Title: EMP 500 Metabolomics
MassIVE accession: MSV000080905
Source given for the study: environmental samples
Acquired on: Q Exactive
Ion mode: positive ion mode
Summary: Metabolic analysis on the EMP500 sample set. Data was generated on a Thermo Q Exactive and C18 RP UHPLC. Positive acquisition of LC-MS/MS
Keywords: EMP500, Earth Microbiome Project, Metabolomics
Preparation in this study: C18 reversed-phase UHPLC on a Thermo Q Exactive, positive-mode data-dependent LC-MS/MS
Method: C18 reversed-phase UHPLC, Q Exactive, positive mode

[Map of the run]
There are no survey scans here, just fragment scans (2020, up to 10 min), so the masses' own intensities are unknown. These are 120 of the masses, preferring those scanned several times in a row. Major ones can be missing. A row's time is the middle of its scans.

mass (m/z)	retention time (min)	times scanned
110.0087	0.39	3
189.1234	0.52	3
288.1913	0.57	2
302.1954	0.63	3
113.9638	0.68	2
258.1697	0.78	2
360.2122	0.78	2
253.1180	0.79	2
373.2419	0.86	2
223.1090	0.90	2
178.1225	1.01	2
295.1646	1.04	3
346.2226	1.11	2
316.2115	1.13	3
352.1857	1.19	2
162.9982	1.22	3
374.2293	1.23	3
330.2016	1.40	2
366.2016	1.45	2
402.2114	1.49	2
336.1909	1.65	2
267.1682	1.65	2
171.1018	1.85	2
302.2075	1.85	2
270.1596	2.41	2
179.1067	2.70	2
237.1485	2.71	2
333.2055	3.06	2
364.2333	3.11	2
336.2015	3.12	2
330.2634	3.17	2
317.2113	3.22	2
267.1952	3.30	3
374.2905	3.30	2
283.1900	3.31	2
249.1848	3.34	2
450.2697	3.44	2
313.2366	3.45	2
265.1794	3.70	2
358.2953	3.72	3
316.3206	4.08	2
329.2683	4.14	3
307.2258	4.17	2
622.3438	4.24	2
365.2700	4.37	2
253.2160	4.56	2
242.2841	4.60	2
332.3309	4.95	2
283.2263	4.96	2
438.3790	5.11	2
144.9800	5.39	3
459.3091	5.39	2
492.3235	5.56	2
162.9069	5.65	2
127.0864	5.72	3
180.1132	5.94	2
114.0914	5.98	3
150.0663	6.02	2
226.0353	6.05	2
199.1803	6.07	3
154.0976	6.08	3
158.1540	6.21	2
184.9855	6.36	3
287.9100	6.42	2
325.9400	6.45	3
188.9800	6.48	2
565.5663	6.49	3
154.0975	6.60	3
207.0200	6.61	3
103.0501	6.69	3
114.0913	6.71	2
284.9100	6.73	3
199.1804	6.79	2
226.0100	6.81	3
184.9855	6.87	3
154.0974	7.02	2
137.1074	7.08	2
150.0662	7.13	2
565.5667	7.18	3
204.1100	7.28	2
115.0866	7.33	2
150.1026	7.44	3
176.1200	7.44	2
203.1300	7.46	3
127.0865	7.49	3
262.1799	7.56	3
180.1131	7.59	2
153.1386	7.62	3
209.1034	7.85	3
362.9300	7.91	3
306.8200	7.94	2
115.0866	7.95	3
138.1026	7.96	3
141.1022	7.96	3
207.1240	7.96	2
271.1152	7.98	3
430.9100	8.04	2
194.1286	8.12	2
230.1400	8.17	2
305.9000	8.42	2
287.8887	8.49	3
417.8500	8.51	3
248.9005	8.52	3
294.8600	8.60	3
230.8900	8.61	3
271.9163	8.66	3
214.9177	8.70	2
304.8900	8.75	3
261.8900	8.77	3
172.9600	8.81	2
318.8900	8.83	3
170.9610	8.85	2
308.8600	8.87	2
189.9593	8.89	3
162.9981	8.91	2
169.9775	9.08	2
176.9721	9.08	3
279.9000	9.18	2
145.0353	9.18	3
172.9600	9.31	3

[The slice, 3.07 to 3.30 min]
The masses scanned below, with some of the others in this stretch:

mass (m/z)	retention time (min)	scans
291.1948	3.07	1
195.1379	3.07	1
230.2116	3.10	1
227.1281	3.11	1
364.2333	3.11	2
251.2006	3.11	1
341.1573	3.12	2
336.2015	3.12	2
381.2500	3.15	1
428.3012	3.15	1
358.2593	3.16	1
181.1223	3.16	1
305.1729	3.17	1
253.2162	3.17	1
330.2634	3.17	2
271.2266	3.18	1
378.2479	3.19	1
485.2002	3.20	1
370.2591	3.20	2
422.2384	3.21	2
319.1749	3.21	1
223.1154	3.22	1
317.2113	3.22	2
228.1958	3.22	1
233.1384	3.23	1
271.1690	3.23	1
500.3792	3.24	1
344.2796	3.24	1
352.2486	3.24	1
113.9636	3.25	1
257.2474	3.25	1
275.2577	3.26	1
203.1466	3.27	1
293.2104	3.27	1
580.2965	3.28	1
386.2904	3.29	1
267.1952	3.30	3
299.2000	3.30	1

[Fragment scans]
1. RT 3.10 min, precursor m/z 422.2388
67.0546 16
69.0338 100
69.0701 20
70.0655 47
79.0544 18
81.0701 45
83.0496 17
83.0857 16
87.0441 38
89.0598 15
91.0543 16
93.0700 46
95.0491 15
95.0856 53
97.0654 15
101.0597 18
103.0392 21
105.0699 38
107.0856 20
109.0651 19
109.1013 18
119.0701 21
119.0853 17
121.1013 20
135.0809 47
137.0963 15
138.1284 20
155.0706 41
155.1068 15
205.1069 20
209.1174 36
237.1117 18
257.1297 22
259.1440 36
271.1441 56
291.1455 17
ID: The ion is C19H36NO9+.
Peak assignments:
- 291.1455 = C13H23O7+
- 209.1174 = C12H17O3+
- 205.1069 = C9H17O5+
- 155.1068 = C9H15O2+
- 155.0706 = C8H11O3+
- 137.0963 = C9H13O+
- 135.0809 = C9H11O+
- 121.1013 = C9H13+
- 119.0853 = C9H11+
- 119.0701 = C5H11O3+
- 109.1013 = C8H13+
- 109.0651 = C7H9O+
- 107.0856 = C8H11+
- 105.0699 = C8H9+
- 103.0392 = C4H7O3+
- 101.0597 = C5H9O2+
- 97.0654 = C6H9O+
- 95.0856 = C7H11+
- 95.0491 = C6H7O+
- 93.0700 = C7H9+
- 91.0543 = C7H7+
- 89.0598 = C4H9O2+
- 87.0441 = C4H7O2+
- 83.0857 = C6H11+
- 83.0496 = C5H7O+
- 81.0701 = C6H9+
- 79.0544 = C6H7+
- 69.0701 = C5H9+
- 69.0338 = C4H5O+
- 67.0546 = C5H7+

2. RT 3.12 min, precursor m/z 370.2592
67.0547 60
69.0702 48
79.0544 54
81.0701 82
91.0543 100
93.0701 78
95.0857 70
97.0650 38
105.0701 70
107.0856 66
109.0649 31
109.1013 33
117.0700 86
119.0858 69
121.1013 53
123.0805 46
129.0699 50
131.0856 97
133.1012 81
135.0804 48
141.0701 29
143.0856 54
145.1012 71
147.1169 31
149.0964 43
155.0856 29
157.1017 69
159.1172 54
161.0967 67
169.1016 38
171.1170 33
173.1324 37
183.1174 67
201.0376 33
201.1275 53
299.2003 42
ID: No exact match. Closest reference: 7-hydroxy-1,4a-dimethyl-9-oxo-7-propan-2-yl-2,3,4,4b,5,6,10,10a-octahydrophenanthrene-1-carboxylic acid, CC(C)C1(O)C=C2C(=O)CC3C(C)(C(=O)O)CCCC3(C)C2CC1 ([M+NH4]+ 352.2482), shifted by +18.0106 (+H2O). 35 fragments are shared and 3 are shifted. That gives C20H36NO5+. The link is tentative.
Peak assignments:
- 201.1275 = C14H17O+
- 183.1174 = C14H15+
- 173.1324 = C13H17+
- 171.1170 = C13H15+
- 169.1016 = C13H13+
- 161.0967 = C11H13O+
- 159.1172 = C12H15+
- 157.1017 = C12H13+
- 155.0856 = C12H11+
- 149.0964 = C10H13O+
- 147.1169 = C11H15+
- 145.1012 = C11H13+
- 143.0856 = C11H11+
- 135.0804 = C9H11O+
- 133.1012 = C10H13+
- 131.0856 = C10H11+
- 129.0699 = C10H9+
- 123.0805 = C8H11O+
- 121.1013 = C9H13+
- 119.0858 = C9H11+
- 117.0700 = C9H9+
- 109.1013 = C8H13+
- 109.0649 = C7H9O+
- 107.0856 = C8H11+
- 105.0701 = C8H9+
- 97.0650 = C6H9O+
- 95.0857 = C7H11+
- 93.0701 = C7H9+
- 91.0543 = C7H7+
- 81.0701 = C6H9+
- 79.0544 = C6H7+
- 69.0702 = C5H9+
- 67.0547 = C5H7+

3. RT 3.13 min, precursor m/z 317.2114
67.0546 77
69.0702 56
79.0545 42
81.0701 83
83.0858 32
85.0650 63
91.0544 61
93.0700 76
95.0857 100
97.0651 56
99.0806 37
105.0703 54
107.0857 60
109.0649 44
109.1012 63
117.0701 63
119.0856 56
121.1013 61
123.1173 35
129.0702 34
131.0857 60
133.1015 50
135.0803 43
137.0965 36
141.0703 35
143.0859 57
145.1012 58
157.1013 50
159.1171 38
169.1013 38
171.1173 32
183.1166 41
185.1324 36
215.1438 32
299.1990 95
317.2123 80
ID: The ion is C20H29O3+.
Peak assignments:
- 317.2123 = C20H29O3+ (precursor)
- 299.1990 = C20H27O2+ loss of H2O
- 215.1438 = C15H19O+
- 185.1324 = C14H17+
- 183.1166 = C14H15+
- 171.1173 = C13H15+
- 169.1013 = C13H13+
- 159.1171 = C12H15+
- 157.1013 = C12H13+
- 145.1012 = C11H13+
- 143.0859 = C11H11+
- 141.0703 = C11H9+
- 137.0965 = C9H13O+
- 135.0803 = C9H11O+
- 133.1015 = C10H13+
- 131.0857 = C10H11+
- 129.0702 = C10H9+
- 123.1173 = C9H15+
- 121.1013 = C9H13+
- 119.0856 = C9H11+
- 117.0701 = C9H9+
- 109.1012 = C8H13+
- 109.0649 = C7H9O+
- 107.0857 = C8H11+
- 105.0703 = C8H9+
- 99.0806 = C6H11O+
- 97.0651 = C6H9O+
- 95.0857 = C7H11+
- 93.0700 = C7H9+
- 91.0544 = C7H7+
- 85.0650 = C5H9O+
- 83.0858 = C6H11+
- 81.0701 = C6H9+
- 79.0545 = C6H7+
- 69.0702 = C5H9+
- 67.0546 = C5H7+

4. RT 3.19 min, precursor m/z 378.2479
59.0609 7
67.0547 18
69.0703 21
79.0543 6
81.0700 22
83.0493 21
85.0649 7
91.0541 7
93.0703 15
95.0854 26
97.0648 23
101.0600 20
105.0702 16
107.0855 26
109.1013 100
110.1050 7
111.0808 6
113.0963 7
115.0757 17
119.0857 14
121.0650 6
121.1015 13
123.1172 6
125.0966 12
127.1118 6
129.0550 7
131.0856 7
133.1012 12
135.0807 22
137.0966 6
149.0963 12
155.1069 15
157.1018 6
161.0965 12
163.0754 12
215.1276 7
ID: C18H36NO7+; most likely C18H32O7 as [M+NH4]+. No structure assigned. This scan alone may not settle the call.
Peak assignments:
- 215.1276 = C11H19O4+
- 163.0754 = C10H11O2+
- 161.0965 = C11H13O+
- 157.1018 = C12H13+
- 155.1069 = C9H15O2+
- 149.0963 = C10H13O+
- 137.0966 = C9H13O+
- 135.0807 = C9H11O+
- 133.1012 = C10H13+
- 131.0856 = C10H11+
- 129.0550 = C6H9O3+
- 127.1118 = C8H15O+
- 125.0966 = C8H13O+
- 123.1172 = C9H15+
- 121.1015 = C9H13+
- 121.0650 = C8H9O+
- 119.0857 = C9H11+
- 115.0757 = C6H11O2+
- 113.0963 = C7H13O+
- 111.0808 = C7H11O+
- 109.1013 = C8H13+
- 107.0855 = C8H11+
- 105.0702 = C8H9+
- 101.0600 = C5H9O2+
- 97.0648 = C6H9O+
- 95.0854 = C7H11+
- 93.0703 = C7H9+
- 91.0541 = C7H7+
- 85.0649 = C5H9O+
- 83.0493 = C5H7O+
- 81.0700 = C6H9+
- 79.0543 = C6H7+
- 69.0703 = C5H9+
- 67.0547 = C5H7+

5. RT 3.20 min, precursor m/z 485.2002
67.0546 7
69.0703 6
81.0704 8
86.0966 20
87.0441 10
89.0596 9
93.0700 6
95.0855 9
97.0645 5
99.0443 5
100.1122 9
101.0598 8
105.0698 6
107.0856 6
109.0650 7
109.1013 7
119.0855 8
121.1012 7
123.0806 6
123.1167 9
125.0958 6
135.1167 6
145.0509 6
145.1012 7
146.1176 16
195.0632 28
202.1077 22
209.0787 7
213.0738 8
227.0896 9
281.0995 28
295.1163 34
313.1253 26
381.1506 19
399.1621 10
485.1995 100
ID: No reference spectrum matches. Formula: undetermined. Small ions: 145.1012 C11H13+, 135.1167 C10H15+, 123.1167 C9H15+, 121.1012 C9H13+, 119.0855 C9H11+, 109.1013 C8H13+, 107.0856 C8H11+, 105.0698 C8H9+, 100.1122 C6H14N+, 95.0855 C7H11+, 93.0700 C7H9+, 89.0596 C4H9O2+, 87.0441 C4H7O2+, 86.0966 C5H12N+, 81.0704 C6H9+, 69.0703 C5H9+, 67.0546 C5H7+. Often a marker: 89.0596 (polyethylene glycol unit), 86.0966 (leucine or isoleucine immonium); isomers are possible.

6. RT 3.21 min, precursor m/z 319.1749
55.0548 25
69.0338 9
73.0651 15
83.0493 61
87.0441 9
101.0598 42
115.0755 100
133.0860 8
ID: C15H27O7+; most likely C15H26O7 as [M+H]+. No structure assigned.
Peak assignments:
- 133.0860 = C6H13O3+
- 115.0755 = C6H11O2+
- 101.0598 = C5H9O2+
- 87.0441 = C4H7O2+
- 83.0493 = C5H7O+
- 73.0651 = C4H9O+
- 69.0338 = C4H5O+
- 55.0548 = C4H7+

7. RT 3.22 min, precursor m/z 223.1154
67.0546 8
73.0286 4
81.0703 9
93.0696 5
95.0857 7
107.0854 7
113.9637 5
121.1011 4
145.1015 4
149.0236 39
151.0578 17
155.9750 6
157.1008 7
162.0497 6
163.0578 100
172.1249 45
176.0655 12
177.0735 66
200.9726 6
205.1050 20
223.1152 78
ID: C13H19OS+; most likely C13H18OS as [M+H]+. No structure assigned. Likely class: Thiophenols.
Peak assignments:
- 223.1152 = C13H19OS+ (precursor)
- 205.1050 = C13H17S+ loss of H2O
- 177.0735 = C11H13S+ loss of C2H6O
- 176.0655 = C11H12S+•
- 172.1249 = C13H16+•
- 163.0578 = C10H11S+ loss of C3H8O
- 157.1008 = C12H13+
- 151.0578 = C9H11S+ loss of C4H8O
- 145.1015 = C11H13+ loss of C2H6OS
- 121.1011 = C9H13+
- 107.0854 = C8H11+
- 95.0857 = C7H11+
- 93.0696 = C7H9+
- 81.0703 = C6H9+
- 67.0546 = C5H7+

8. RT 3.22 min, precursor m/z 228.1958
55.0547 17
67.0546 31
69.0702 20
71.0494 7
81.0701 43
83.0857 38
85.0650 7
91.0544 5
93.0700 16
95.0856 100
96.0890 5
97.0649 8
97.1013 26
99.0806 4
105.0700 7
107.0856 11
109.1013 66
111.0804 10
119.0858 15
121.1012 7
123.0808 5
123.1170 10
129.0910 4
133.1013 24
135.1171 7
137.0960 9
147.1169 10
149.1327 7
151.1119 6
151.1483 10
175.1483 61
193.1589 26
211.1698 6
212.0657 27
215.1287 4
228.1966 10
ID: The ion is C13H26NO2+. Likely class: Fatty Acyls.
Peak assignments:
- 228.1966 = C13H26NO2+ (precursor)
- 211.1698 = C13H23O2+ loss of NH3
- 193.1589 = C13H21O+ loss of H2O + NH3
- 175.1483 = C13H19+ loss of 2 H2O + NH3
- 151.1483 = C11H19+ loss of C2H7NO2
- 151.1119 = C10H15O+
- 149.1327 = C11H17+
- 147.1169 = C11H15+
- 135.1171 = C10H15+
- 133.1013 = C10H13+
- 129.0910 = C7H13O2+ loss of C6H13N
- 123.1170 = C9H15+
- 123.0808 = C8H11O+
- 121.1012 = C9H13+
- 119.0858 = C9H11+
- 111.0804 = C7H11O+
- 109.1013 = C8H13+
- 107.0856 = C8H11+
- 105.0700 = C8H9+
- 99.0806 = C6H11O+
- 97.1013 = C7H13+
- 97.0649 = C6H9O+
- 95.0856 = C7H11+
- 93.0700 = C7H9+
- 91.0544 = C7H7+
- 85.0650 = C5H9O+
- 83.0857 = C6H11+
- 81.0701 = C6H9+
- 71.0494 = C4H7O+
- 69.0702 = C5H9+
- 67.0546 = C5H7+
- 55.0547 = C4H7+

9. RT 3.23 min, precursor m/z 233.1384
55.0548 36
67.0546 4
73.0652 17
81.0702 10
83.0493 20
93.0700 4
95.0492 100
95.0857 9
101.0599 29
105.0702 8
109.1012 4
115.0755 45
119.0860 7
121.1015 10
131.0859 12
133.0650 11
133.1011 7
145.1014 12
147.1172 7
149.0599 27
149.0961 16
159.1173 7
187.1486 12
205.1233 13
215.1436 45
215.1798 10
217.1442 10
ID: C11H21O5+; most likely C11H20O5 as [M+H]+. No structure assigned.
Peak assignments:
- 149.0961 = C10H13O+
- 149.0599 = C9H9O2+
- 133.1011 = C10H13+
- 133.0650 = C9H9O+
- 131.0859 = C10H11+
- 121.1015 = C9H13+
- 119.0860 = C9H11+
- 115.0755 = C6H11O2+
- 109.1012 = C8H13+
- 105.0702 = C8H9+
- 101.0599 = C5H9O2+
- 95.0857 = C7H11+
- 95.0492 = C6H7O+
- 93.0700 = C7H9+
- 83.0493 = C5H7O+
- 81.0702 = C6H9+
- 73.0652 = C4H9O+
- 67.0546 = C5H7+
- 55.0548 = C4H7+
Chance of each structure for C11H20O5 [M+H]+:
- 5-(6-hydroxyhexanoyloxy)pentanoic acid, O=C(O)CCCCOC(=O)CCCCCO (0.07)
- O=C(O)CCCCCOC(=O)CCCCO (in silico) (0.05)
- not listed (0.88)

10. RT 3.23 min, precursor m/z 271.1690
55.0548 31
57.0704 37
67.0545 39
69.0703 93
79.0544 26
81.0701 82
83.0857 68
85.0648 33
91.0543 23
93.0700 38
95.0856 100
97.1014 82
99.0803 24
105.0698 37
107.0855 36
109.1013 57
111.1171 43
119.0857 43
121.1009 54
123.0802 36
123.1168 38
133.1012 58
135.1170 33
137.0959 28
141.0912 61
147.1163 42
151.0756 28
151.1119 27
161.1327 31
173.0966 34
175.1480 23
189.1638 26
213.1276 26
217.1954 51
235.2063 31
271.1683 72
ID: The ion is C18H23O2+.
Peak assignments:
- 271.1683 = C18H23O2+ (precursor)
- 213.1276 = C15H17O+ loss of C3H6O
- 189.1638 = C14H21+ loss of C4H2O2
- 175.1480 = C13H19+ loss of C5H4O2
- 173.0966 = C12H13O+ loss of C6H10O
- 161.1327 = C12H17+
- 151.1119 = C10H15O+
- 151.0756 = C9H11O2+
- 147.1163 = C11H15+
- 141.0912 = C8H13O2+
- 137.0959 = C9H13O+
- 135.1170 = C10H15+
- 133.1012 = C10H13+
- 123.1168 = C9H15+
- 123.0802 = C8H11O+
- 121.1009 = C9H13+
- 119.0857 = C9H11+
- 111.1171 = C8H15+
- 109.1013 = C8H13+
- 107.0855 = C8H11+
- 105.0698 = C8H9+
- 99.0803 = C6H11O+
- 97.1014 = C7H13+
- 95.0856 = C7H11+
- 93.0700 = C7H9+
- 91.0543 = C7H7+
- 85.0648 = C5H9O+
- 83.0857 = C6H11+
- 81.0701 = C6H9+
- 79.0544 = C6H7+
- 69.0703 = C5H9+
- 67.0545 = C5H7+
- 57.0704 = C4H9+
- 55.0548 = C4H7+

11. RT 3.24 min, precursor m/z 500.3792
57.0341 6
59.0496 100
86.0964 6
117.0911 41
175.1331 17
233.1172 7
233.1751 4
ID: [M+NH4]+ of C24H50O9, probably PPG (8), CC(O)COC(C)COC(C)COC(C)COC(C)COC(C)COC(C)COC(C)CO. Likely class: Organooxygen compounds.
Peak assignments:
- 233.1751 = C12H25O4+
- 233.1172 = C14H17O3+
- 175.1331 = C9H19O3+
- 117.0911 = C6H13O2+
- 59.0496 = C3H7O+
- 57.0341 = C3H5O+
Chance of each structure for C24H50O9 [M+NH4]+:
- PPG (8), CC(O)COC(C)COC(C)COC(C)COC(C)COC(C)COC(C)COC(C)CO (0.72)
- CC(O)COC(C)COC(C)COC(C)COCC(C)OCC(C)OCC(C)OCC(C)O (0.06)
- not listed (0.22)

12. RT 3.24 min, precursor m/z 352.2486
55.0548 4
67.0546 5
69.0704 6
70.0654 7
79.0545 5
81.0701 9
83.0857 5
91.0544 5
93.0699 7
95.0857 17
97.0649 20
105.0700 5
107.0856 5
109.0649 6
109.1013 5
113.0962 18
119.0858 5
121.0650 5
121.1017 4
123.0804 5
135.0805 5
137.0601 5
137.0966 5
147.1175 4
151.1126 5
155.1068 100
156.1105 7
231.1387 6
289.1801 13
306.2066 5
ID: The ion is C20H34NO4+.
Peak assignments:
- 306.2066 = C18H28NO3+ loss of C2H6O
- 289.1801 = C18H25O3+
- 155.1068 = C9H15O2+
- 151.1126 = C10H15O+
- 147.1175 = C11H15+
- 137.0966 = C9H13O+
- 137.0601 = C8H9O2+
- 135.0805 = C9H11O+
- 123.0804 = C8H11O+
- 121.1017 = C9H13+
- 121.0650 = C8H9O+
- 119.0858 = C9H11+
- 113.0962 = C7H13O+
- 109.1013 = C8H13+
- 109.0649 = C7H9O+
- 107.0856 = C8H11+
- 105.0700 = C8H9+
- 97.0649 = C6H9O+
- 95.0857 = C7H11+
- 93.0699 = C7H9+
- 91.0544 = C7H7+
- 83.0857 = C6H11+
- 81.0701 = C6H9+
- 79.0545 = C6H7+
- 70.0654 = C4H8N+
- 69.0704 = C5H9+
- 67.0546 = C5H7+
- 55.0548 = C4H7+

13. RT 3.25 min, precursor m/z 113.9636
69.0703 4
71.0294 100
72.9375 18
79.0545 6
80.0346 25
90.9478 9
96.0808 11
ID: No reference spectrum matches. Formula: undetermined.

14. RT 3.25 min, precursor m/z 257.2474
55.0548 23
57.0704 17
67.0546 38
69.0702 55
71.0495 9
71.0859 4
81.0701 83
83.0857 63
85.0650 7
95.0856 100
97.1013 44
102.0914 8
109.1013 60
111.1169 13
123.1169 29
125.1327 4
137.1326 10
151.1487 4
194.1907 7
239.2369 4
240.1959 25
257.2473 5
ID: The ion is C16H33O2+. Likely class: Fatty Acyls.
Peak assignments:
- 257.2473 = C16H33O2+ (precursor)
- 239.2369 = C16H31O+ loss of H2O
- 137.1326 = C10H17+
- 125.1327 = C9H17+
- 123.1169 = C9H15+
- 111.1169 = C8H15+
- 109.1013 = C8H13+
- 97.1013 = C7H13+
- 95.0856 = C7H11+
- 85.0650 = C5H9O+
- 83.0857 = C6H11+
- 81.0701 = C6H9+
- 71.0859 = C5H11+
- 71.0495 = C4H7O+
- 69.0702 = C5H9+
- 67.0546 = C5H7+
- 57.0704 = C4H9+
- 55.0548 = C4H7+
Chance of each structure for C16H32O2 [M+H]+:
- 16-hydroxyhexadecan-2-one, CC(=O)CCCCCCCCCCCCCCO (0.09)
- OCCCCCCC=CCCCCCCCCO (in silico) (0.08)
- not listed (0.83)

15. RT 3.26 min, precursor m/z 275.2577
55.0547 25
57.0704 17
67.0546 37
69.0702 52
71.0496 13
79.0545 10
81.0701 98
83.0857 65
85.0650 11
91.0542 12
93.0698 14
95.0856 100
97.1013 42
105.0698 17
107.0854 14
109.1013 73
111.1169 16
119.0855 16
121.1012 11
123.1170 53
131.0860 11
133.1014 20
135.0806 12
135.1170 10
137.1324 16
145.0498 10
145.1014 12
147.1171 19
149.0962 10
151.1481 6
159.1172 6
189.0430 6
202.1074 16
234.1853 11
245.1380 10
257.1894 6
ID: C16H35O3+; most likely C16H34O3 as [M+H]+. No structure assigned.
Peak assignments:
- 151.1481 = C11H19+
- 137.1324 = C10H17+
- 135.1170 = C10H15+
- 123.1170 = C9H15+
- 121.1012 = C9H13+
- 111.1169 = C8H15+
- 109.1013 = C8H13+
- 107.0854 = C8H11+
- 97.1013 = C7H13+
- 95.0856 = C7H11+
- 93.0698 = C7H9+
- 85.0650 = C5H9O+
- 83.0857 = C6H11+
- 81.0701 = C6H9+
- 79.0545 = C6H7+
- 71.0496 = C4H7O+
- 69.0702 = C5H9+
- 67.0546 = C5H7+
- 57.0704 = C4H9+
- 55.0547 = C4H7+

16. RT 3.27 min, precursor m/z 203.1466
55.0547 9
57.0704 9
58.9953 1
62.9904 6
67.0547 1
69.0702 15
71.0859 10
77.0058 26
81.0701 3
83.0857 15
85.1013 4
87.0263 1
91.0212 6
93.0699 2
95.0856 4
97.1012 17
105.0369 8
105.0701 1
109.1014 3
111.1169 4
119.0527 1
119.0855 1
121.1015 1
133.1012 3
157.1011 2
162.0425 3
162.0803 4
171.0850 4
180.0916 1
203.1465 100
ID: C11H23OS+; most likely C11H22OS as [M+H]+. No structure assigned.
Peak assignments:
- 203.1465 = C11H23OS+ (precursor)
- 121.1015 = C9H13+
- 119.0527 = C5H11OS+ loss of C6H12
- 111.1169 = C8H15+ loss of C3H8OS
- 109.1014 = C8H13+
- 105.0369 = C4H9OS+ loss of C7H14
- 97.1012 = C7H13+
- 95.0856 = C7H11+
- 93.0699 = C7H9+
- 91.0212 = C3H7OS+
- 87.0263 = C4H7S+
- 85.1013 = C6H13+
- 83.0857 = C6H11+
- 81.0701 = C6H9+
- 77.0058 = C2H5OS+
- 71.0859 = C5H11+
- 69.0702 = C5H9+
- 67.0547 = C5H7+
- 62.9904 = CH3OS+
- 58.9953 = C2H3S+
- 57.0704 = C4H9+
- 55.0547 = C4H7+

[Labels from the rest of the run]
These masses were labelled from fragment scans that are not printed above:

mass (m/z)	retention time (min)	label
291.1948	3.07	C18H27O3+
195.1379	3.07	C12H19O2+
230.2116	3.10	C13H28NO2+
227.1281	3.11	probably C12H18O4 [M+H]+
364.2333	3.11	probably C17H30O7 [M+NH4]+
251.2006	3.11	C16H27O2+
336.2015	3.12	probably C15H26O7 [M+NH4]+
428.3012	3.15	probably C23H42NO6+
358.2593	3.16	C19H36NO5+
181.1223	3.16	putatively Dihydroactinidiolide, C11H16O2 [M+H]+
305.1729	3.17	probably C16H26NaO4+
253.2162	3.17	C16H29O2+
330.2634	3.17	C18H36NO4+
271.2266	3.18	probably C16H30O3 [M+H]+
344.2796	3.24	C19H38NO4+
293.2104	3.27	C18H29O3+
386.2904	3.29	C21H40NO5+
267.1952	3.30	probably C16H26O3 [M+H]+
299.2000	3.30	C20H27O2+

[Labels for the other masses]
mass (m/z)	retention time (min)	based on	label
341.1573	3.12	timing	probably [M+Na]+ of the molecule that gives 336.2015 (C15H26O7)
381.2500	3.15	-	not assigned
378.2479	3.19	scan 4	probably C18H32O7 [M+NH4]+
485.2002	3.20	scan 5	not assigned
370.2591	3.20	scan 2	C20H36NO5+
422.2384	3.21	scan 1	C19H36NO9+
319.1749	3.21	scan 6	probably C15H26O7 [M+H]+
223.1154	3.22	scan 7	probably C13H18OS [M+H]+
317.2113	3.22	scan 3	C20H29O3+
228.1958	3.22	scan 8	C13H26NO2+
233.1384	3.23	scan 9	probably C11H20O5 [M+H]+
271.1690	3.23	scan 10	C18H23O2+
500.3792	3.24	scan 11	likely PPG (8), C24H50O9 [M+NH4]+, usually a lab contaminant
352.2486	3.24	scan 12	C20H34NO4+
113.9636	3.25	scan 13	not assigned
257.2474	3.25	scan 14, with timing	probably [M+H-H2O]+ of the molecule that gives 275.2577 (C16H34O3)
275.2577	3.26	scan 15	probably C16H34O3 [M+H]+
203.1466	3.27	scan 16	probably C11H22OS [M+H]+
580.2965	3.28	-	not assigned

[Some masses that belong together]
- At 3.12 min, 2 masses probably come from one molecule, C15H26O7: 336.2015 [M+NH4]+ and 341.1573 [M+Na]+.
- At 3.26 min, 2 masses probably come from one molecule, C16H34O3: 275.2577 [M+H]+ and 257.2474 [M+H-H2O]+.